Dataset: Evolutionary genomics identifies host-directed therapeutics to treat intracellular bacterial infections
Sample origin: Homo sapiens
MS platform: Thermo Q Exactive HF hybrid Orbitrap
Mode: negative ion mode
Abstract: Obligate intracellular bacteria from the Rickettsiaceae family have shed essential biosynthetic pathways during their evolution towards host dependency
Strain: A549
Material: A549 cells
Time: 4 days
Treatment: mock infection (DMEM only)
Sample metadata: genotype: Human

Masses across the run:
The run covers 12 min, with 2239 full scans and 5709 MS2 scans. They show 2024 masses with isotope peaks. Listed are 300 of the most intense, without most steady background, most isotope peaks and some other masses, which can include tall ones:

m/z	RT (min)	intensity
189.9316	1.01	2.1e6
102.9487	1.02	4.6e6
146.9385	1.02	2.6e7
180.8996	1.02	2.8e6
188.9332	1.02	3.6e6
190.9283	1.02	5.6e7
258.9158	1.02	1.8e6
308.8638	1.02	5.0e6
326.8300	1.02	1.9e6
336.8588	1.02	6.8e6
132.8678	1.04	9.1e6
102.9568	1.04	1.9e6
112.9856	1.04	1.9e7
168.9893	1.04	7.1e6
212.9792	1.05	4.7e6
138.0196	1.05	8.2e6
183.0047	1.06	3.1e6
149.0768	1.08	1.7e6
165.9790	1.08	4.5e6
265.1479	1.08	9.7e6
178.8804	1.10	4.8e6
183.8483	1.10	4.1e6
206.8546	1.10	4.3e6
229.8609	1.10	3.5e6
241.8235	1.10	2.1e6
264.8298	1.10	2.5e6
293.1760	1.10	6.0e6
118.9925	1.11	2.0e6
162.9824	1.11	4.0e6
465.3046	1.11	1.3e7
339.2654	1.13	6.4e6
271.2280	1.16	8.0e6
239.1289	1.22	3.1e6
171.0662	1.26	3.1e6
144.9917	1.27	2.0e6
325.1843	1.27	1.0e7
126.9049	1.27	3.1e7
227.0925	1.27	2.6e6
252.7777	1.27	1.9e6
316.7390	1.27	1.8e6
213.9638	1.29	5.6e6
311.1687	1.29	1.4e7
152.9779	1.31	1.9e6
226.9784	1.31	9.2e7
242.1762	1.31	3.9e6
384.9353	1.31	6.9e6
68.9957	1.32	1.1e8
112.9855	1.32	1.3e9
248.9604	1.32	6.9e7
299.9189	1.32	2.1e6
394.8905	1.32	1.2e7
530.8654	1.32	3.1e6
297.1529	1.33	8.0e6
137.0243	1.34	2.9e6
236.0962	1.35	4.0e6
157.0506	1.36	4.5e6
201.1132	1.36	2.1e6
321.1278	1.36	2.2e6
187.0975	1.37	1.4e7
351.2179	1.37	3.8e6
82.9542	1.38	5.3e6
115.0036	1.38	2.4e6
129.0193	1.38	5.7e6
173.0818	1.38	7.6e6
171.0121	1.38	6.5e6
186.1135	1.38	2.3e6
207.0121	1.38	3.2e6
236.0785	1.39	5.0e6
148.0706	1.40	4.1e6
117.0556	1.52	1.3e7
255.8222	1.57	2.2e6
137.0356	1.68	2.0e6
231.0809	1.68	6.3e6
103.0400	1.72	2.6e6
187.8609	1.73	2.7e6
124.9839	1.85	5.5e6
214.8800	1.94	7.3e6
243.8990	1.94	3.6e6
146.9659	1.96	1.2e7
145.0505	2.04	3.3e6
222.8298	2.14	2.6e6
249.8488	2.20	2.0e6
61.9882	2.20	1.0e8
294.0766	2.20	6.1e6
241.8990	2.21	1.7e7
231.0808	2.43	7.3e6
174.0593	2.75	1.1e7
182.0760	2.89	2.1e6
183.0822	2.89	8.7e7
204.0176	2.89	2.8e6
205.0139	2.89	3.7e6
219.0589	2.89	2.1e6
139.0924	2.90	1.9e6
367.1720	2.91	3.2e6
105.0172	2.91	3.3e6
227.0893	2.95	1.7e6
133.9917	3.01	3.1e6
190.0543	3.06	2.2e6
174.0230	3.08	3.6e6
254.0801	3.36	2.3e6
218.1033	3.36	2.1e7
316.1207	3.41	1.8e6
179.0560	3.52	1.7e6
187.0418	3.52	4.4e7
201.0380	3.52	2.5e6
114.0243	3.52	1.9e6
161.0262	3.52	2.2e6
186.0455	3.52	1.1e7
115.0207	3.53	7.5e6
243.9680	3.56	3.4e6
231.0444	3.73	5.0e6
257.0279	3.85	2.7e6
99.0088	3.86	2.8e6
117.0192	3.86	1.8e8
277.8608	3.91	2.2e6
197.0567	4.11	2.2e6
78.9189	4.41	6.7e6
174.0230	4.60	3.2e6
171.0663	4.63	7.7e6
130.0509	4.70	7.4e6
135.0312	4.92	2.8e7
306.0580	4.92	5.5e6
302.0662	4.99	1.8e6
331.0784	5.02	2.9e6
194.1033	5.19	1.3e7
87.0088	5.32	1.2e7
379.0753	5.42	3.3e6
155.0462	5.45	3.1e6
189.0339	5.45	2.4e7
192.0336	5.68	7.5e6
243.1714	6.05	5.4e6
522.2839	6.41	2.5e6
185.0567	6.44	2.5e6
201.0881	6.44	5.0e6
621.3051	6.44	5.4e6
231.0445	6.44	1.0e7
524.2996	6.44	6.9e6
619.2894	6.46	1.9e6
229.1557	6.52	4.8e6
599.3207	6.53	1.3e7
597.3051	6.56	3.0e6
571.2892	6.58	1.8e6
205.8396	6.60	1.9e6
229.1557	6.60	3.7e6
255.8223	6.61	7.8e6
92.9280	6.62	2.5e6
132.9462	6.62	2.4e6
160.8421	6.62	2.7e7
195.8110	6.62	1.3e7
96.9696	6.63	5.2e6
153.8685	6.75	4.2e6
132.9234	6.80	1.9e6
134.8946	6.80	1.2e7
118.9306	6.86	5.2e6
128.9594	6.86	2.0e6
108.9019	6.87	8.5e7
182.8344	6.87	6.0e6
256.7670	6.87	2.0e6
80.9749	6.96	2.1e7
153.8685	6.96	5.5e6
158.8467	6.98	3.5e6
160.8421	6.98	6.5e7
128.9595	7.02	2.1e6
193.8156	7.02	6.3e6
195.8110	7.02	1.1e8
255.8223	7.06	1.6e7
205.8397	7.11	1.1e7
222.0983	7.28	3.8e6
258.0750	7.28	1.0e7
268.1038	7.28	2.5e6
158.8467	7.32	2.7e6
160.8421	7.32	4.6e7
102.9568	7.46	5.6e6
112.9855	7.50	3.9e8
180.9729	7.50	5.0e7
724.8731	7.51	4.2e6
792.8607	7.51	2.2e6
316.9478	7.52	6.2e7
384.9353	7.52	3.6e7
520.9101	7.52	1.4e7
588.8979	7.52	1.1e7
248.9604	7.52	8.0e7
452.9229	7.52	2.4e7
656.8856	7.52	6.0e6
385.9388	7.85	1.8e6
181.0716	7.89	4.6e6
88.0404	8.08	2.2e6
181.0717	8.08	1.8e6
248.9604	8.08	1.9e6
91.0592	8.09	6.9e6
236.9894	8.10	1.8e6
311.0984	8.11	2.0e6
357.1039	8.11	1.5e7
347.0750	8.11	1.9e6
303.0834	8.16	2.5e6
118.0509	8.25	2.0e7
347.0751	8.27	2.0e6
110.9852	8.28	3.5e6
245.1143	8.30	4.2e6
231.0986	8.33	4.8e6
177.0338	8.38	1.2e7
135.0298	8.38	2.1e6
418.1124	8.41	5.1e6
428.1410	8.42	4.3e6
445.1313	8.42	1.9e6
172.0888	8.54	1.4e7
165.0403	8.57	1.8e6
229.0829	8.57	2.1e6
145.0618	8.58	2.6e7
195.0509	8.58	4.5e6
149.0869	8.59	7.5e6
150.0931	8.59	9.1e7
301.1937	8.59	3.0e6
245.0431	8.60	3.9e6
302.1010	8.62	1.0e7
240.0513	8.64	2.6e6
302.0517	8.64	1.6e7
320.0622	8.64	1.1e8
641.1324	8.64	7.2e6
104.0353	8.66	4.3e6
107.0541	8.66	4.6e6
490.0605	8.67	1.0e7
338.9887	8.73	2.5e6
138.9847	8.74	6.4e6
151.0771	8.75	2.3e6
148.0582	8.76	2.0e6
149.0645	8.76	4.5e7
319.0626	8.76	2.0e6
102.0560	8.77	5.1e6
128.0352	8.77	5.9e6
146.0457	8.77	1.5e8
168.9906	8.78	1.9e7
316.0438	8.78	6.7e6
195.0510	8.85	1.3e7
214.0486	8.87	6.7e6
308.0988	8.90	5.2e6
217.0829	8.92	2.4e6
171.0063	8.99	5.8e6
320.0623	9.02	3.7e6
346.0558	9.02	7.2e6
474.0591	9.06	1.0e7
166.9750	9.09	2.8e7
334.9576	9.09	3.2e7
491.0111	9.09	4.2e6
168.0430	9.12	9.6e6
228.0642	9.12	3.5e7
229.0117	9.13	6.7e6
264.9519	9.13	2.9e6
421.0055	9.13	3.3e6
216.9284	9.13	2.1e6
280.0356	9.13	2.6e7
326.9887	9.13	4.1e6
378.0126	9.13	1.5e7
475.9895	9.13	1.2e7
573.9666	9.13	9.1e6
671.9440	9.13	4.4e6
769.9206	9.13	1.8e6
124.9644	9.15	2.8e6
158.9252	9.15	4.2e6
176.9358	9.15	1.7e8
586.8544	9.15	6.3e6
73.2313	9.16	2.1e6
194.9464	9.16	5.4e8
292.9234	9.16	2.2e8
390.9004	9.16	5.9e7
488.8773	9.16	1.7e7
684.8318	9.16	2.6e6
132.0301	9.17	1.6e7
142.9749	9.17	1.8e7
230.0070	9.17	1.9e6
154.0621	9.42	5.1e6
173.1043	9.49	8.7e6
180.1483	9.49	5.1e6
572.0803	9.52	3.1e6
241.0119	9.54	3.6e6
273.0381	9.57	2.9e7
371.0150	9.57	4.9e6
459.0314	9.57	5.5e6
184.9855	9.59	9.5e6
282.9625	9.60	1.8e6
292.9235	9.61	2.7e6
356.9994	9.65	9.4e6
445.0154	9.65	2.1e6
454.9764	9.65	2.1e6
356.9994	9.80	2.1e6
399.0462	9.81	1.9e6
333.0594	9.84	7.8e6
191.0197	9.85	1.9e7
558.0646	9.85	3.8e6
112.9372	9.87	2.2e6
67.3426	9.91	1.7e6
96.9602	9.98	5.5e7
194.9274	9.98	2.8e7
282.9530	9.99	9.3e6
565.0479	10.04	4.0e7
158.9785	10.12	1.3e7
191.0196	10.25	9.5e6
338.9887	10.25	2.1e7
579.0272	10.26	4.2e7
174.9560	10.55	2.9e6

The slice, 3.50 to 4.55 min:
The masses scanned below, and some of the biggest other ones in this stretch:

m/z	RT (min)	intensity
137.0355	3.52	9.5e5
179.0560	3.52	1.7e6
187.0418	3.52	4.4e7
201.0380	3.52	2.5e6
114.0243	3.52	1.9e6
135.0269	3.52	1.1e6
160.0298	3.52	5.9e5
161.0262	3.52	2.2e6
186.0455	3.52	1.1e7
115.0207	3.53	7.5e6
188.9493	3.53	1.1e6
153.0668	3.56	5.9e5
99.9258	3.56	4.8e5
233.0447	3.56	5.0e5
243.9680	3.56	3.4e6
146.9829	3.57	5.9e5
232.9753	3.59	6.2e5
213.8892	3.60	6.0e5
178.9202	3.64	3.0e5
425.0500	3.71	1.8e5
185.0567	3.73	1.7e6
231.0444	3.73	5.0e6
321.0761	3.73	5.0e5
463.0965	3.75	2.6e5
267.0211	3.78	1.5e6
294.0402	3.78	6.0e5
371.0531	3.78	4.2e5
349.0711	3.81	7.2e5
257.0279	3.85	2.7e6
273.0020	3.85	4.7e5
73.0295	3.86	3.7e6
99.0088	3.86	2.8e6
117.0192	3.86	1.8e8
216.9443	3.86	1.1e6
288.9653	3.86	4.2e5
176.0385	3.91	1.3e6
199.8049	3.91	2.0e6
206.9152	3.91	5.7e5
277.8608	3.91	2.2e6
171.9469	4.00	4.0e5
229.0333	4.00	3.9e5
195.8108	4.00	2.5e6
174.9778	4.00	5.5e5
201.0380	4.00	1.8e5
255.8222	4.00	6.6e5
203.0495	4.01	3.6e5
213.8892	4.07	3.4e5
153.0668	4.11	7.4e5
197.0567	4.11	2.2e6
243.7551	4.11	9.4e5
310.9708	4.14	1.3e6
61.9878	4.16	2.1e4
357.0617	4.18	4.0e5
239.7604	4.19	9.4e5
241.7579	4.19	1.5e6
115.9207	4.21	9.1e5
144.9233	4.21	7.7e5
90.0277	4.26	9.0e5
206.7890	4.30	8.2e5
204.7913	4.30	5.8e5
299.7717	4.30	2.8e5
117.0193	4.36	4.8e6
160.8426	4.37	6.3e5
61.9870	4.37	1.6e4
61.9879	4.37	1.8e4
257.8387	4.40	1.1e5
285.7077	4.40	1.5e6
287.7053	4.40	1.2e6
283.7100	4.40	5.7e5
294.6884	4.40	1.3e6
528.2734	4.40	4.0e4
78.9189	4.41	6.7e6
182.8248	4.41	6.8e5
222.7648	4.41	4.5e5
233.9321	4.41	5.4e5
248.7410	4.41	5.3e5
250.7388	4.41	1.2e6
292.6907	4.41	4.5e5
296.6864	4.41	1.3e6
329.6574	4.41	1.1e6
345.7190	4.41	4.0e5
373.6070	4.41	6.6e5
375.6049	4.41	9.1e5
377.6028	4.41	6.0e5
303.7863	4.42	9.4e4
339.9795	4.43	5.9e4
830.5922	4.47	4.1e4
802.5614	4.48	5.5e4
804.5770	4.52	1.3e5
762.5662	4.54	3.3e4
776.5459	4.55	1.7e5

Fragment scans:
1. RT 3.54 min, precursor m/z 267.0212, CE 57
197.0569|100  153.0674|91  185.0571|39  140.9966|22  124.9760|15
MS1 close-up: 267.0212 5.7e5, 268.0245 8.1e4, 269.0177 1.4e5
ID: [M+Cl]- of C8H12N2O4S; a weak lead is 2-[(3-acetyl-1,3-thiazolidine-4-carbonyl)amino]acetic acid, CC(=O)N1CSCC1C(=O)NCC(=O)O or something close to it. Class: Carboxylic acids and derivatives. This ion alone may not settle the call.
Peaks:
  153.0674: C7H9N2O2-
  185.0571: C7H9N2O4- loss of CH3ClS
  197.0569: C8H9N2O4-

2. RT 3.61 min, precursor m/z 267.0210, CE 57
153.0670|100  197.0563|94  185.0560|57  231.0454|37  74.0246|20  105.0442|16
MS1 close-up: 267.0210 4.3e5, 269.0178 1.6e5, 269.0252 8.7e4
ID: [M+Cl]- of C8H12N2O4S; a weak lead is 2-[(3-acetyl-1,3-thiazolidine-4-carbonyl)amino]acetic acid, CC(=O)N1CSCC1C(=O)NCC(=O)O or something close to it. Class: Carboxylic acids and derivatives. This ion alone may not settle the call.
Peaks:
  74.0246: C2H4NO2-
  153.0670: C7H9N2O2-
  185.0560: C7H9N2O4- loss of CH3ClS
  197.0563: C8H9N2O4-
  231.0454: C8H11N2O4S- loss of HCl

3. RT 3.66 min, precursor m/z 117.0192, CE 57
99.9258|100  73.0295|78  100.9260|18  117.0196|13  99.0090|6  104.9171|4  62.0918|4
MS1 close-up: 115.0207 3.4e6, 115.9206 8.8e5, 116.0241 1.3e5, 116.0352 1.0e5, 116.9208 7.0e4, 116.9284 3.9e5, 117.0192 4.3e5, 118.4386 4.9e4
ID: Ion formula C4H5O4-; adduct and structure open. The spectrum may be mixed.

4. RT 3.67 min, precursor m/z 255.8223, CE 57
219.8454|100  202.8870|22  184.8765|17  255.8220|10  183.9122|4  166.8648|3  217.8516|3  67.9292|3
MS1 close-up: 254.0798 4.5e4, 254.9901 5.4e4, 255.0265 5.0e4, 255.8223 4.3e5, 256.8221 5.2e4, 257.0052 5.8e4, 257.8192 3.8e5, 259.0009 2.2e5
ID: Likely inorganic or metal-containing ion.

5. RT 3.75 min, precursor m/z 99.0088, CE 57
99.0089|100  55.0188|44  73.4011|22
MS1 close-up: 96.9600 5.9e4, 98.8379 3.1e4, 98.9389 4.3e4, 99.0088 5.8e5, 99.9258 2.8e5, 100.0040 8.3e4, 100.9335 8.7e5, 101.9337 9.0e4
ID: C4H3O3-; most likely C4H4O3 as [M-H]-. No structure assigned. This scan alone may not settle the call.
Chance of each structure for C4H4O3 [M-H]-:
  Succinic anhydride, O=C1CCC(=O)O1, p=0.35
  4-methylidenedioxolan-3-one, C=C1COOC1=O, p=0.05
  2-hydroxyfuran-3-one, O=C1C=COC1O, p=0.03
  not listed, p=0.57
Peaks:
  55.0188: C3H3O- loss of CO2
  99.0089: C4H3O3- (precursor)

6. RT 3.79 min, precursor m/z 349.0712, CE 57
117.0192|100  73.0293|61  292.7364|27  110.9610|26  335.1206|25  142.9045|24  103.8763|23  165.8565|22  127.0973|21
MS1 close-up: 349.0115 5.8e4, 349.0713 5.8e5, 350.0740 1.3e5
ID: Formula candidates: C20H13O6- 0.31.

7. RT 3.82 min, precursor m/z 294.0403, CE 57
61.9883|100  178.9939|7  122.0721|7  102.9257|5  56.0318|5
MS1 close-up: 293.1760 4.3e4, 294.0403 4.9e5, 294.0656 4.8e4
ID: This mass peaks at the same time as that of scan 1, and the two masses fit one molecule, C8H12N2O4S, as [M+Cl]- there and [M+NO3]- here. Without that clue: Formula candidates: C8H12N3O7S- 0.37.

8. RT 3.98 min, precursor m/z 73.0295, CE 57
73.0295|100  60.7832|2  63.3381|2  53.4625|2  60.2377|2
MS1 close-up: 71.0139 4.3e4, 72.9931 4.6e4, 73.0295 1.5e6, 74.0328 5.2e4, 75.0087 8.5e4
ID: Ion formula C3H5O2-; adduct and structure open. Possibly formed in the source.

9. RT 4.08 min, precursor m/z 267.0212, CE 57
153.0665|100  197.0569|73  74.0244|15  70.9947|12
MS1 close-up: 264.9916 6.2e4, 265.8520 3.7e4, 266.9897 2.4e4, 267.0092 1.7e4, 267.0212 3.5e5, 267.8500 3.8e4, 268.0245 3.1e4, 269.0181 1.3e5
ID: [M+Cl]- of C8H12N2O4S; a weak lead is 2-[(3-acetyl-1,3-thiazolidine-4-carbonyl)amino]acetic acid, CC(=O)N1CSCC1C(=O)NCC(=O)O or something close to it. Class: Carboxylic acids and derivatives. This ion alone may not settle the call.
Peaks:
  74.0244: C2H4NO2-
  153.0665: C7H9N2O2-
  197.0569: C8H9N2O4-

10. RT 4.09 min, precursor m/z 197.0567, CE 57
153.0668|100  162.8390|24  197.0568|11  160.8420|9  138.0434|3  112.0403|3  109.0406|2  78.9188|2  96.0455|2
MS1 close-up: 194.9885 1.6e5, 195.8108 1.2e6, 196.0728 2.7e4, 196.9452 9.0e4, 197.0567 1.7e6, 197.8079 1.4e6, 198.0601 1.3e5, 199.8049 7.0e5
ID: Tentative composition C8H9N2O4-.
Peaks:
  153.0668: C7H9N2O2- loss of CO2
  197.0568: C8H9N2O4- (precursor)

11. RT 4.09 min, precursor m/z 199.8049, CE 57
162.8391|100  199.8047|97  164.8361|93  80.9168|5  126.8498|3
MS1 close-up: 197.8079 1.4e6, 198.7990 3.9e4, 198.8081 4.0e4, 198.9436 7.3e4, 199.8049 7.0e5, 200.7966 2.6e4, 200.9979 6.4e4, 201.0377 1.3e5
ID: Likely inorganic or metal-containing ion. This scan alone may not settle the call.

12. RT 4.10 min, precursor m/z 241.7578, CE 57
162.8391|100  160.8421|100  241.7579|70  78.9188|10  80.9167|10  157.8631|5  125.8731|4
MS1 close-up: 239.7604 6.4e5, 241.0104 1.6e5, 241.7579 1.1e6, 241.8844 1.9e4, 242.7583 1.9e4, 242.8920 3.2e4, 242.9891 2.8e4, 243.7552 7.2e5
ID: Likely inorganic or metal-containing ion.

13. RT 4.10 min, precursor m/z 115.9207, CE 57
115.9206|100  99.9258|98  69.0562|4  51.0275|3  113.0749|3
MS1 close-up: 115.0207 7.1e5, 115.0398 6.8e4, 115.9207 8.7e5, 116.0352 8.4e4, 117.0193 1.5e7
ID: Likely inorganic or metal-containing ion.

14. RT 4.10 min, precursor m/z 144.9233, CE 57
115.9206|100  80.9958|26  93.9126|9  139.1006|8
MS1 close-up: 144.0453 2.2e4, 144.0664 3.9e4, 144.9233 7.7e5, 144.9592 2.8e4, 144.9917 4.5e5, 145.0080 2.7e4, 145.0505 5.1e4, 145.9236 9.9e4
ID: Likely inorganic or metal-containing ion.

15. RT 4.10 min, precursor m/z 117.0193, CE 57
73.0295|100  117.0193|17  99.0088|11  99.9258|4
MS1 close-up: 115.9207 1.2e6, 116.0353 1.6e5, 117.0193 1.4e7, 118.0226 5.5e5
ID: [M-H]- of C4H6O4, probably Succinic acid, O=C(O)CCC(=O)O.
Chance of each structure for C4H6O4 [M-H]-:
  Succinic acid, O=C(O)CCC(=O)O, p=0.73
  not listed, p=0.27
Peaks:
  73.0295: C3H5O2- loss of CO2
  99.0088: C4H3O3- loss of H2O
  117.0193: C4H5O4- (precursor)

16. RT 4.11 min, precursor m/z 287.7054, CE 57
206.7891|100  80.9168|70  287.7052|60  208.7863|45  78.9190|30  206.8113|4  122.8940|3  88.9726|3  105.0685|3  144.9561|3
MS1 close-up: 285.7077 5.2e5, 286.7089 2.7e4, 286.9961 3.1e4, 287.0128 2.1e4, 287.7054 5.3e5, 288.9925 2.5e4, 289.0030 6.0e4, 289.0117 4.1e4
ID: Likely inorganic or metal-containing ion.

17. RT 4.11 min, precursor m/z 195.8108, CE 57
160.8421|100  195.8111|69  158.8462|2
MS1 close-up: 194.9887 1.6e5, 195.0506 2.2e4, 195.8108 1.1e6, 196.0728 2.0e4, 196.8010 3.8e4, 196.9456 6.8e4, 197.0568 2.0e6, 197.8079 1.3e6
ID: Likely inorganic or metal-containing ion. This scan alone may not settle the call.

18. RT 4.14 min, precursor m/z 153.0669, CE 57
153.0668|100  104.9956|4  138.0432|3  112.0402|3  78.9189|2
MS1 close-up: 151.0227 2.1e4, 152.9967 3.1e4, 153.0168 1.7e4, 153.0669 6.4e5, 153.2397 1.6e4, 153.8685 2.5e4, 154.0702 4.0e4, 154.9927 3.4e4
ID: Comes out with scan 10, whose fragments include this mass, so it may be a piece broken off in the ion source. Going by this scan only: C7H9N2O2-; most likely C7H10N2O2 as [M-H]-. No structure assigned.
Peaks:
  112.0402: C5H6NO2- loss of C2H3N
  138.0432: C6H6N2O2-•
  153.0668: C7H9N2O2- (precursor)

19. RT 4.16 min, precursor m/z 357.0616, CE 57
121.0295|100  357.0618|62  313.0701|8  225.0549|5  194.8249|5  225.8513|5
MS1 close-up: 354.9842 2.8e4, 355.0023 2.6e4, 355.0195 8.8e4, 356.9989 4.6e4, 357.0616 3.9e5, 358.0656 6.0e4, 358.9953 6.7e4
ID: C18H13O8-; most likely C18H14O8 as [M-H]-. No structure assigned.
Peaks:
  121.0295: C7H5O2-
  225.0549: C14H9O3-
  357.0618: C18H13O8- (precursor)

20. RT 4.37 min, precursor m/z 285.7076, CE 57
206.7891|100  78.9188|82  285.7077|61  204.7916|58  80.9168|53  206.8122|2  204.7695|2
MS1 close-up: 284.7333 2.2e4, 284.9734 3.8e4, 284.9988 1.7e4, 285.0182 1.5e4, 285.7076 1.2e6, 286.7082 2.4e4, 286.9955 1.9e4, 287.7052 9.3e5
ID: Likely inorganic or metal-containing ion.

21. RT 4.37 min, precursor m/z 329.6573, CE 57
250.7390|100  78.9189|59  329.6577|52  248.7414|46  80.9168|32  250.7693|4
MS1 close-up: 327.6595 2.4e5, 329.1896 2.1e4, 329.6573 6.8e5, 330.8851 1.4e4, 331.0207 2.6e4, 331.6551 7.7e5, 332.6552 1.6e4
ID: Likely inorganic or metal-containing ion.

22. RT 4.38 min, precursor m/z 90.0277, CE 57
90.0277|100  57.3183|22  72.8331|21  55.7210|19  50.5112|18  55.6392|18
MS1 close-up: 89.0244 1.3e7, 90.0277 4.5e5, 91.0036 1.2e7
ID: Ion formula C3H5O3-; adduct and structure open. What was isolated is the M+1 isotope of that ion.

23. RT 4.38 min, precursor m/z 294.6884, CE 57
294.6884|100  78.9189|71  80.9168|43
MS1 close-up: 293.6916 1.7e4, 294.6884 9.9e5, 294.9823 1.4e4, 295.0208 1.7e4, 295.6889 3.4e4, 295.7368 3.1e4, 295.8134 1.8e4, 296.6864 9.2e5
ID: Likely inorganic or metal-containing ion.

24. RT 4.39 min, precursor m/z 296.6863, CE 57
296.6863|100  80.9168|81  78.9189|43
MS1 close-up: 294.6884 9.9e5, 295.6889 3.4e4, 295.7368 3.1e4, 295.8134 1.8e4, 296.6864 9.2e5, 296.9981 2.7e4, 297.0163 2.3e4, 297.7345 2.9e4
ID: Likely inorganic or metal-containing ion.

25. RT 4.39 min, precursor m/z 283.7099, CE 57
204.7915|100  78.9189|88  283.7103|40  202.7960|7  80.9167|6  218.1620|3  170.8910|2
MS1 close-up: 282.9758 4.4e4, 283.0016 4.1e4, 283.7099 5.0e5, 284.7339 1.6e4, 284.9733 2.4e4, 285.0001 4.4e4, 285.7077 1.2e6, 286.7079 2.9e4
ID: Likely inorganic or metal-containing ion.

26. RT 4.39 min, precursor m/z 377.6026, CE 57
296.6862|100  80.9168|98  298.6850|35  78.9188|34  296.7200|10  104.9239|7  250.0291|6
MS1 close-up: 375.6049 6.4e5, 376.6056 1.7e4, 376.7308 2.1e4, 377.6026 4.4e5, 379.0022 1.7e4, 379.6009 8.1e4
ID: Likely inorganic or metal-containing ion.

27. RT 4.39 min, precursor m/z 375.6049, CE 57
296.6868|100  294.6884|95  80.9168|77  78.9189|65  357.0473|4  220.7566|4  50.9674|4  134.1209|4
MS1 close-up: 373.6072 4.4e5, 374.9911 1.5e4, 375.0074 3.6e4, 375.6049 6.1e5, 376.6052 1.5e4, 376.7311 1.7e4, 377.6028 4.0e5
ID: Likely inorganic or metal-containing ion.

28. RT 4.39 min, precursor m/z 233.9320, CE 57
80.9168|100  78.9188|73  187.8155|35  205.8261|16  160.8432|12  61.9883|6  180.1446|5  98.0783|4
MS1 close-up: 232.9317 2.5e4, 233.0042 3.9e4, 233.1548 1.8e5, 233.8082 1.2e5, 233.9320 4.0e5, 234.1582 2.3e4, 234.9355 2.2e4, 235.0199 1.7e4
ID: Likely inorganic or metal-containing ion.

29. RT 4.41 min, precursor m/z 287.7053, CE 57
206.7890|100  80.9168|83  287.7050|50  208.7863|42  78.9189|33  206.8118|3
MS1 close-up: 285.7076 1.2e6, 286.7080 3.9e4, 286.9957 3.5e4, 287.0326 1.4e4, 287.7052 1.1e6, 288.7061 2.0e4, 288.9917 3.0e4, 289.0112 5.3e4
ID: Likely inorganic or metal-containing ion.

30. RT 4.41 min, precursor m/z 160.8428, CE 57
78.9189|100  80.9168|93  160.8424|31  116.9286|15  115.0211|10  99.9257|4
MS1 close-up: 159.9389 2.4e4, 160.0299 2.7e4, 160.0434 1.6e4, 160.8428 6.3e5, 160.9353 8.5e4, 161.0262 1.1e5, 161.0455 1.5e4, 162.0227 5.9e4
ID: Likely inorganic or metal-containing ion.

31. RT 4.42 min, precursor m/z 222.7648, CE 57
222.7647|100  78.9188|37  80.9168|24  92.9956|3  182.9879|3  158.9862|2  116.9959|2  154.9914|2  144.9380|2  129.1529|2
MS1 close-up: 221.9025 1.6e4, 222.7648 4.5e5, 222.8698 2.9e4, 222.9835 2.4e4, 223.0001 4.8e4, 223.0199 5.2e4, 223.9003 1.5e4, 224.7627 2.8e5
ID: Likely inorganic or metal-containing ion.

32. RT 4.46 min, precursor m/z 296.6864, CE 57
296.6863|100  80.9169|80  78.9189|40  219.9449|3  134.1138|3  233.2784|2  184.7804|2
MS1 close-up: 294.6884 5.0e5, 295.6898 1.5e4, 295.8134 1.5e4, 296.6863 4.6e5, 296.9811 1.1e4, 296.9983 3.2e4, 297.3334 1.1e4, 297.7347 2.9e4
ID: Likely inorganic or metal-containing ion.

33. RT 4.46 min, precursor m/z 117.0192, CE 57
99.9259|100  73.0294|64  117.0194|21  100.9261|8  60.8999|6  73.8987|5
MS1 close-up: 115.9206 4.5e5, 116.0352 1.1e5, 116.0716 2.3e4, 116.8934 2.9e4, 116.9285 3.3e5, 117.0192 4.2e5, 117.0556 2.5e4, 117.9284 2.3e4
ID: [M-H]- of C4H6O4, probably Succinic acid, O=C(O)CCC(=O)O. The spectrum may be mixed.

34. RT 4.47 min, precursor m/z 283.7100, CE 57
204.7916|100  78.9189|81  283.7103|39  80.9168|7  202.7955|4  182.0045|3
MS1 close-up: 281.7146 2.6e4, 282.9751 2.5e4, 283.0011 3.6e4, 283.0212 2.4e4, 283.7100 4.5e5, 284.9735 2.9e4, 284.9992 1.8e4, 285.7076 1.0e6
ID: Likely inorganic or metal-containing ion.

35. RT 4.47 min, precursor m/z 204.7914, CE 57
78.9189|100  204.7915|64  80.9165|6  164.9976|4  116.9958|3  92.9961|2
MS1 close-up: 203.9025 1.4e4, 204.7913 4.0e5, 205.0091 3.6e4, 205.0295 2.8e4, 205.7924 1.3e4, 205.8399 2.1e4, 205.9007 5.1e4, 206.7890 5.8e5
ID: Likely inorganic or metal-containing ion.

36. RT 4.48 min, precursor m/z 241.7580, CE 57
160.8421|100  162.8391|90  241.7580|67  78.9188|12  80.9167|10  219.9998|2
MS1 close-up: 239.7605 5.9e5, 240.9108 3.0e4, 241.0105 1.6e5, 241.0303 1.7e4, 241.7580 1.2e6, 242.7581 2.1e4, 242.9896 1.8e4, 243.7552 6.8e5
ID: Likely inorganic or metal-containing ion.

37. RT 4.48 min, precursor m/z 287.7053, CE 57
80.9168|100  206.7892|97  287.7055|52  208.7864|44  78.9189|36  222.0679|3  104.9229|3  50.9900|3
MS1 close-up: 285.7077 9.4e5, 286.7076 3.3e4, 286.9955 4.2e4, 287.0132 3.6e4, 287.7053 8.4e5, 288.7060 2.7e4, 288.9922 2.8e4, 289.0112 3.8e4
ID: Likely inorganic or metal-containing ion.

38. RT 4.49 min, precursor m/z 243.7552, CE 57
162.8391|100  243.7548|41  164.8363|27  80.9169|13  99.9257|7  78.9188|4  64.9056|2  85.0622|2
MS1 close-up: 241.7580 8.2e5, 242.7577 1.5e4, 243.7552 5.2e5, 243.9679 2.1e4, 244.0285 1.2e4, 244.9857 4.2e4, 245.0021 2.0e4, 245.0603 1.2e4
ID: Likely inorganic or metal-containing ion.

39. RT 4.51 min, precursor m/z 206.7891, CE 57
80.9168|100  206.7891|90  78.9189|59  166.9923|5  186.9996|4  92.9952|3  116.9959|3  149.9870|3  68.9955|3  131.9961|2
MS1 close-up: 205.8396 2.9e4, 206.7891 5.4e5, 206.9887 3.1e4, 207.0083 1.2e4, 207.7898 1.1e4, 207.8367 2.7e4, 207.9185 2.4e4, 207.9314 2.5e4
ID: Likely inorganic or metal-containing ion.

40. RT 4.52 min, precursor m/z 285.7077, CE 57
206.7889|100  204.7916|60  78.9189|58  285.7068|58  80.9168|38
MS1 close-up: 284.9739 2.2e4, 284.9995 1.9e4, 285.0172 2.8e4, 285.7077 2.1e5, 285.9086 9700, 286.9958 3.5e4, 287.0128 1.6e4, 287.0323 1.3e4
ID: Likely inorganic or metal-containing ion.

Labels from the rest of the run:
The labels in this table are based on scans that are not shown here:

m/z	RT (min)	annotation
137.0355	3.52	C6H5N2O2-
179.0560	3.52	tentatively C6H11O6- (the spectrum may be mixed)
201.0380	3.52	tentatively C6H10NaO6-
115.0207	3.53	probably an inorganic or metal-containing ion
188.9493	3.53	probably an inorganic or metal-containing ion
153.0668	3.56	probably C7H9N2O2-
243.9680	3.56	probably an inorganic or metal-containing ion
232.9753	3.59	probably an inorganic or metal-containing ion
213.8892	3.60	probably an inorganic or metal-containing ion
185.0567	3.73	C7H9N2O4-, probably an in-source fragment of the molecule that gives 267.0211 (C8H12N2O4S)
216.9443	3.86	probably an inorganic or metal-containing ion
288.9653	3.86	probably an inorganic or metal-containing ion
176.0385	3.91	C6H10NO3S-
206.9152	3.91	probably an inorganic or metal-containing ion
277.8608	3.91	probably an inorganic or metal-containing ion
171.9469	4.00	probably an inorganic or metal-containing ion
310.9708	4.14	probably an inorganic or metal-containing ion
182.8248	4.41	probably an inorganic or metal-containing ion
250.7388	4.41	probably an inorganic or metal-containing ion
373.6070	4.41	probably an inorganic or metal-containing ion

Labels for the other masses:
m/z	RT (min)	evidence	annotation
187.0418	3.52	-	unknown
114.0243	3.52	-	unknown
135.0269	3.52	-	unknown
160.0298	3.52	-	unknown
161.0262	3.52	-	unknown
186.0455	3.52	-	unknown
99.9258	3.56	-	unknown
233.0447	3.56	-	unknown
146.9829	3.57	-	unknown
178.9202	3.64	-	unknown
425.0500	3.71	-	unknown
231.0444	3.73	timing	probably [M-H]- of the molecule that gives 267.0211 (C8H12N2O4S)
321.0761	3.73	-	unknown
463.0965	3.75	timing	probably [2M-H]- of the molecule that gives 267.0211 (C8H12N2O4S)
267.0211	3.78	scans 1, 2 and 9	tentatively 2-[(3-acetyl-1,3-thiazolidine-4-carbonyl)amino]acetic acid or an isomer, C8H12N2O4S [M+Cl]-
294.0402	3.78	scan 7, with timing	probably [M+NO3]- of the molecule that gives 267.0211 (C8H12N2O4S)
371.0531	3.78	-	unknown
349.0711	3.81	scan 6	unknown
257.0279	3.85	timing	probably [2M+Na-2H]- of the molecule that gives 117.0192 (likely Succinic acid)
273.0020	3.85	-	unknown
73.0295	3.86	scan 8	probably C3H5O2-
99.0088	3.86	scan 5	probably C4H4O3 [M-H]-
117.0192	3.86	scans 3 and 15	likely Succinic acid, C4H6O4 [M-H]-
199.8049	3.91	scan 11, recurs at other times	probably an inorganic or metal-containing ion (perhaps background, or a peak's tail)
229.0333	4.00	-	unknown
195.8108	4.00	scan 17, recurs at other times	probably an inorganic or metal-containing ion (perhaps background, or a peak's tail)
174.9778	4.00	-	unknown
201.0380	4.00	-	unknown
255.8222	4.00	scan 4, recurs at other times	probably an inorganic or metal-containing ion (perhaps background, or a peak's tail)
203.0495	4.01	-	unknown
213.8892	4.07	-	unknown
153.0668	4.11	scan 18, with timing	C7H9N2O2-, probably an in-source fragment of the molecule that gives 197.0567 (tentatively C8H9N2O4-)
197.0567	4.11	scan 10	tentatively C8H9N2O4-
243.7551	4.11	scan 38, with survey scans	probably an isotope peak of 241.7579
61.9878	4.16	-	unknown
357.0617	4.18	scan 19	probably C18H14O8 [M-H]-
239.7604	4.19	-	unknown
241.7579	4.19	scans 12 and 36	probably an inorganic or metal-containing ion
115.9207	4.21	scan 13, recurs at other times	probably an inorganic or metal-containing ion (perhaps background, or a peak's tail)
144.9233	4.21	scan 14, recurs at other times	probably an inorganic or metal-containing ion (perhaps background, or a peak's tail)
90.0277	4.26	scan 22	perhaps an isotope peak of C3H5O3-
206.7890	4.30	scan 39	probably an inorganic or metal-containing ion
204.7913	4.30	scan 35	probably an inorganic or metal-containing ion
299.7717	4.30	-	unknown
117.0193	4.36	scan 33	likely Succinic acid, C4H6O4 [M-H]- (the spectrum may be mixed)
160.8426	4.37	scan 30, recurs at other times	probably an inorganic or metal-containing ion (perhaps background, or a peak's tail)
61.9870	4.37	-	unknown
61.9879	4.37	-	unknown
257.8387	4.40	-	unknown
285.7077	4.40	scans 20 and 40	probably an inorganic or metal-containing ion
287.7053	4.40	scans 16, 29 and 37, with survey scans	probably an isotope peak of 285.7077
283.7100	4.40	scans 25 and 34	probably an inorganic or metal-containing ion
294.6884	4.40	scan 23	probably an inorganic or metal-containing ion
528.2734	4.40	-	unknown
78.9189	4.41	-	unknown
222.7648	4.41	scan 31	probably an inorganic or metal-containing ion
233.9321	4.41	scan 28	probably an inorganic or metal-containing ion
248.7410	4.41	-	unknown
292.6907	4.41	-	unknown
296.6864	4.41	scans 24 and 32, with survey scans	probably an isotope peak of 294.6884
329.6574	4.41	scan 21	probably an inorganic or metal-containing ion
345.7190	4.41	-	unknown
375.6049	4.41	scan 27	probably an inorganic or metal-containing ion
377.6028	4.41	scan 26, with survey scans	probably an isotope peak of 375.6049
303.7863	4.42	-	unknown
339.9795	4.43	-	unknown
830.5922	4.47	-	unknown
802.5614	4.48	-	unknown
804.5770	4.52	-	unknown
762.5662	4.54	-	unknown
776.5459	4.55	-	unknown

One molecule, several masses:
- At 3.78 min, 5 masses probably come from one molecule, tentatively 2-[(3-acetyl-1,3-thiazolidine-4-carbonyl)amino]acetic acid or an isomer (C8H12N2O4S): 267.0211 [M+Cl]-, 231.0444 [M-H]-, 294.0402 [M+NO3]-, 463.0965 [2M-H]- and 185.0567 fragment.
- At 3.86 min, 2 masses probably come from one molecule, likely Succinic acid (C4H6O4): 117.0192 [M-H]- and 257.0279 [2M+Na-2H]-.